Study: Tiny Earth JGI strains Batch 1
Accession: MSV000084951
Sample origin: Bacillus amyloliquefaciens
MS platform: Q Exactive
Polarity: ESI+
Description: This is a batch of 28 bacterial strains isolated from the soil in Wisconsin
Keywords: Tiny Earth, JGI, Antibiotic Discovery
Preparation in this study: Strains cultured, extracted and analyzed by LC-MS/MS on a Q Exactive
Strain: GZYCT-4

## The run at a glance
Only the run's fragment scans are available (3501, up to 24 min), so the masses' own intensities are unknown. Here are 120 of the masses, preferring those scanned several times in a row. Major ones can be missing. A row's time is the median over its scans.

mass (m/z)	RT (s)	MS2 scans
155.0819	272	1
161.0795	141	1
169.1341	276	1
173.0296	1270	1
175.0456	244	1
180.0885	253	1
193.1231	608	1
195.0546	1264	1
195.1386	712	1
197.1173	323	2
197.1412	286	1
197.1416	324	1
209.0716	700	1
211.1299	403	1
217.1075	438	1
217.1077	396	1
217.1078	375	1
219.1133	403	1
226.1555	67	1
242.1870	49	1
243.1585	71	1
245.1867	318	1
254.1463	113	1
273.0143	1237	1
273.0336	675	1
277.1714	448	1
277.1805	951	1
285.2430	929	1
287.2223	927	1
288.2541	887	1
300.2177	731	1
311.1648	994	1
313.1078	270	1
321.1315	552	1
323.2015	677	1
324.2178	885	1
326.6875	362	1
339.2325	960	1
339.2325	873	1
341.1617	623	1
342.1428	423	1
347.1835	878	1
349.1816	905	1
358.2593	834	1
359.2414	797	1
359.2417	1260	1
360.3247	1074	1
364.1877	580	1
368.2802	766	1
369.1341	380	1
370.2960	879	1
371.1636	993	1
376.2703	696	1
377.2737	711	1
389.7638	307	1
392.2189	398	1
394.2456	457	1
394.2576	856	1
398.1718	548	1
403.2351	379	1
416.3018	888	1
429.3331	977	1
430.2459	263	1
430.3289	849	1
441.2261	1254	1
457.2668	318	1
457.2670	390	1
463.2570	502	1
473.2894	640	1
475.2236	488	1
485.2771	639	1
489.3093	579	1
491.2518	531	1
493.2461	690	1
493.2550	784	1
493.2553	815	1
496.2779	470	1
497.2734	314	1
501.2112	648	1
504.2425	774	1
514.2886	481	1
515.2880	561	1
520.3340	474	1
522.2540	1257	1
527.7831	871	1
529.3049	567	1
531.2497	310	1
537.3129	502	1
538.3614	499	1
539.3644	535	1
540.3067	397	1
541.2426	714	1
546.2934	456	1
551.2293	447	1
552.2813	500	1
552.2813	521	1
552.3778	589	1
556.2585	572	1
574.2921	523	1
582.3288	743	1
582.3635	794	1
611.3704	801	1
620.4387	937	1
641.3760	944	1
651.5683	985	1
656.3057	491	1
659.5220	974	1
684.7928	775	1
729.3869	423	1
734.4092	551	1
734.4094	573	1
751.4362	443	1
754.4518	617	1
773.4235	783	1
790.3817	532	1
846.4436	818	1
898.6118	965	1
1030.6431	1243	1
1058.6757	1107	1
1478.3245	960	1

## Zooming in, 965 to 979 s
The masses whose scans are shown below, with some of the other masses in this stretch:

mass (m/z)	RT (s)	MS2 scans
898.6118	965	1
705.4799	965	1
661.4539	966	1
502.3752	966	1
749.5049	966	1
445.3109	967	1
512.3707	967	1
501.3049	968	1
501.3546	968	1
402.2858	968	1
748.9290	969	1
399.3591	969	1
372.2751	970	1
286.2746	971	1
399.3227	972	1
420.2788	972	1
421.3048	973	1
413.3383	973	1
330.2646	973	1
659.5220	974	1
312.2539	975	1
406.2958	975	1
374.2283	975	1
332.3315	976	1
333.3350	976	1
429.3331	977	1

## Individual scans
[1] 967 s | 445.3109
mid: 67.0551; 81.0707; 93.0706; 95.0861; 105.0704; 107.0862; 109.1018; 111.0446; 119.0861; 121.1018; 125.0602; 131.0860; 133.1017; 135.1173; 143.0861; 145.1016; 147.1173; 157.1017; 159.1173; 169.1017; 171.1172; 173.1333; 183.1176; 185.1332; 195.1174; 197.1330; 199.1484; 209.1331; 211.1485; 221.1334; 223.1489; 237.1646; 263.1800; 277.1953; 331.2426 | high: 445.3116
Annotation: Best ion formula, uncertain: C31H41O2+. Estimated probability 0.55.

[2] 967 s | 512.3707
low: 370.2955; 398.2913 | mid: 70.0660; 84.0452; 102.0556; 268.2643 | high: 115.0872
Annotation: Likely formula C27H49N3O6 ([M+H]+, ion C27H50N3O6+). Estimated probability 0.92. Likely class: Carboxylic acids and derivatives.
Possible structures for C27H49N3O6 [M+H]+ (probability): CCCCCCCCCCCCCCC(O)CC(=O)NC(CCC(=O)O)C(=O)N1CCCC1C(N)=O (in silico), p=6%; CCCCCCCCCCCCCCC(O)CC(=O)NC(CCC(=O)O)C(=O)NC1CCCNC1=O (in silico), p=4%; something else, p=90%

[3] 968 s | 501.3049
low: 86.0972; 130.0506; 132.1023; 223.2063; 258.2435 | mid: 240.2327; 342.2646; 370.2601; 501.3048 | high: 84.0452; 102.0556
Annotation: Low-mass fragments fit 132.1023 C6H14NO2+, 102.0556 C4H8NO2+, 86.0972 C5H12N+, 84.0452 C4H6NO+.

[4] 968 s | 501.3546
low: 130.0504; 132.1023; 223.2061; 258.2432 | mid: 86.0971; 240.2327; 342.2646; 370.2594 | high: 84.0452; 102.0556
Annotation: Likely formula C26H48N2O7 ([M+H]+, ion C26H49N2O7+). Estimated probability 1.00. Likely class: Carboxylic acids and derivatives.

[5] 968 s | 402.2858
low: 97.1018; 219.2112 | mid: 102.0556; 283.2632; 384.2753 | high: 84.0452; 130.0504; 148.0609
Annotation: Likely formula C21H39NO6 ([M+H]+, ion C21H40NO6+). Estimated probability 0.99. Likely class: Carboxylic acids and derivatives.
Possible structures for C21H39NO6 [M+H]+ (probability): 3-hydroxyhexadecanoyl glutamic acid, CCCCCCCCCCCCCC(O)CC(=O)NC(CCC(=O)O)C(=O)O (in silico), p=11%; 2-(16-hydroxyhexadecanoylamino)pentanedioic acid, O=C(O)CCC(NC(=O)CCCCCCCCCCCCCCCO)C(=O)O, p=9%; something else, p=80%

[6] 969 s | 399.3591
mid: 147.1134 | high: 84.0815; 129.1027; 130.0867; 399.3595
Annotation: Formula C23H46N2O3, ion [M+H]+. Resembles Lys-C17:0 (CCCCCCCCCCCCCCCCC(=O)NC(CCCCN)C(=O)O) but not peak for peak; possibly an isomer. Branching and double-bond position are not determined by this spectrum.

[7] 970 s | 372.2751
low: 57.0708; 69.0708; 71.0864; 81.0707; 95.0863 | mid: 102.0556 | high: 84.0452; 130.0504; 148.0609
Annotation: Likely formula C20H37NO5 ([M+H]+, ion C20H38NO5+). Estimated probability 1.00.
Possible structures for C20H37NO5 [M+H]+ (probability): 2-(pentadecanoylamino)pentanedioic acid, CCCCCCCCCCCCCCC(=O)NC(CCC(=O)O)C(=O)O (in silico), p=10%; something else, p=90%

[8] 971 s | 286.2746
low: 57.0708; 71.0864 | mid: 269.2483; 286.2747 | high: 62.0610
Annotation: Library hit: Pentadecanoyl Ethanolamide; C17H35NO2; [M+H]+; C(CCCCCCCCCCCCC)C(=O)NCCO. Branching and double-bond position are not determined by this spectrum.

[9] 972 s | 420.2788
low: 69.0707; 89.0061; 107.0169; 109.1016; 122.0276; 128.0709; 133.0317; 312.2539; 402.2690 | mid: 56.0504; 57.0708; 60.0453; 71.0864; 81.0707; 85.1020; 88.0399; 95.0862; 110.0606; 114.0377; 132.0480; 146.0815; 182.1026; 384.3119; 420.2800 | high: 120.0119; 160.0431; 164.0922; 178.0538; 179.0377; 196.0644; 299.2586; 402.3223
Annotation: Best ion formula, uncertain: C21H42NO5S+. Estimated probability 0.61.

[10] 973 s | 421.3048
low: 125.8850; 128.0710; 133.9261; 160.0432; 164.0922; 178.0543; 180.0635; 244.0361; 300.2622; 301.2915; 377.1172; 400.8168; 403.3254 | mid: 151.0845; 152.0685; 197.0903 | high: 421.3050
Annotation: Likely formula C22H42N2O4 ([M+Na]+, ion C22H42N2NaO4+). Estimated probability 0.95. Likely class: Carboxylic acids and derivatives.
Possible structures for C22H42N2O4 [M+Na]+ (probability): CCCCCCCCCCCCCCC(=O)NC(CCCNC(C)=O)C(=O)O (in silico), p=9%; CCCCCCCCCCCCCCC(=O)NC(CCCCNC=O)C(=O)O (in silico), p=3%; something else, p=88%

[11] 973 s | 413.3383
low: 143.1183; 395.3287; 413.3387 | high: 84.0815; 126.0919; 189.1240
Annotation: Likely formula C23H44N2O4 ([M+H]+, ion C23H45N2O4+). Estimated probability 0.99. Likely class: Carboxylic acids and derivatives.
Possible structures for C23H44N2O4 [M+H]+ (probability): CCCCCCCCCCCCCCC(=O)NC(CCCCNC(C)=O)C(=O)O (in silico), p=10%; CCCCCCCCCCCCCCC(=O)NCCCCC(NC(C)=O)C(=O)O (in silico), p=7%; something else, p=83%

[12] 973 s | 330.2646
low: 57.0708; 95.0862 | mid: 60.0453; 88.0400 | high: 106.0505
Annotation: The ion is C18H36NO4+. Estimated probability 1.00.

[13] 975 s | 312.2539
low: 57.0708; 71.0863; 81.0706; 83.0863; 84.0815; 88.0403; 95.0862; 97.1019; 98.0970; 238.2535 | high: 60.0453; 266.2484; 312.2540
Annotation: The ion is C18H34NO3+. Estimated probability 0.99.

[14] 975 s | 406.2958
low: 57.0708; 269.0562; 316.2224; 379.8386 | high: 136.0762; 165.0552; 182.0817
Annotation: Level 2: Tyr-C15:0 | C24H39NO4 | [M+H]+ | CCCCCCCCCCCCCCC(=O)NC(Cc1ccc(O)cc1)C(=O)O The spectrum does not place double bonds or branches.

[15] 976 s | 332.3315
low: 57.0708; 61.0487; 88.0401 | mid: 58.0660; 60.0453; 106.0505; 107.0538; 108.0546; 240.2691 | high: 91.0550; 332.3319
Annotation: The ion is C23H42N+. Estimated probability 0.94. Likely class: Benzene and substituted derivatives.

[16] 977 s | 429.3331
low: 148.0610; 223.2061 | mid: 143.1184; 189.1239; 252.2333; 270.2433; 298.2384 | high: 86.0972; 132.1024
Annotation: Likely formula C23H44N2O5 ([M+H]+, ion C23H45N2O5+). Estimated probability 0.99. Likely class: Carboxylic acids and derivatives.

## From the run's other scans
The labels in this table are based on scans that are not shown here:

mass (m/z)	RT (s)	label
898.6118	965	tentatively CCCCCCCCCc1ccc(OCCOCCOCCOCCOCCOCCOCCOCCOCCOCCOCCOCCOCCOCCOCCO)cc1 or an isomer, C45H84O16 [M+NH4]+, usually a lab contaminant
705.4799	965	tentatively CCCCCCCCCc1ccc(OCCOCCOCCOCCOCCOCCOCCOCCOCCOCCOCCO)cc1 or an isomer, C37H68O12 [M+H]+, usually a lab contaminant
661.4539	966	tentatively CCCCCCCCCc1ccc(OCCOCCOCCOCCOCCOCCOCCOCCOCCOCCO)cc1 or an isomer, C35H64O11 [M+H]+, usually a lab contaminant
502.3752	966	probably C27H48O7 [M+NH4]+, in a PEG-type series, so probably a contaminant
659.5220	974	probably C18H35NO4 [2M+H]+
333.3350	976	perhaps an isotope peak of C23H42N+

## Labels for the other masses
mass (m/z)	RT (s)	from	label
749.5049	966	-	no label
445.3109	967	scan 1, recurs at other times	tentatively C31H41O2+ (perhaps background, or a peak's tail)
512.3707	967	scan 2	probably C27H49N3O6 [M+H]+
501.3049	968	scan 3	no label
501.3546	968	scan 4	probably C26H48N2O7 [M+H]+
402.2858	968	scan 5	probably C21H39NO6 [M+H]+
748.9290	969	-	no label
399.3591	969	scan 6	tentatively Lys-C17:0 or an isomer, C23H46N2O3 [M+H]+
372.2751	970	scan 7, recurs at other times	probably C20H37NO5 [M+H]+ (perhaps background, or a peak's tail)
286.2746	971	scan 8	putatively Pentadecanoyl Ethanolamide or an isomer, C17H35NO2 [M+H]+
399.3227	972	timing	probably [M+H]+ of the molecule that gives 421.3048 (C22H42N2O4)
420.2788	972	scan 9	tentatively C21H42NO5S+
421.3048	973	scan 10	probably C22H42N2O4 [M+Na]+
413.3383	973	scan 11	probably C23H44N2O4 [M+H]+
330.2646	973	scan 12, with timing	probably [M+H]+ of the molecule that gives 659.5220 (C18H35NO4)
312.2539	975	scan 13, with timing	probably [M+H-H2O]+ of the molecule that gives 659.5220 (C18H35NO4)
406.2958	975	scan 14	putatively Tyr-C15:0 or an isomer, C24H39NO4 [M+H]+
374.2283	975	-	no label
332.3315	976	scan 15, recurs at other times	C23H42N+ (perhaps background, or a peak's tail)
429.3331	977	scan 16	probably C23H44N2O5 [M+H]+

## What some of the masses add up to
- At 973 s, 2 masses probably come from one molecule, C22H42N2O4: 421.3048 [M+Na]+ and 399.3227 [M+H]+.
- At 974 s, 3 masses probably come from one molecule, C18H35NO4: 659.5220 [2M+H]+, 330.2646 [M+H]+ and 312.2539 [M+H-H2O]+.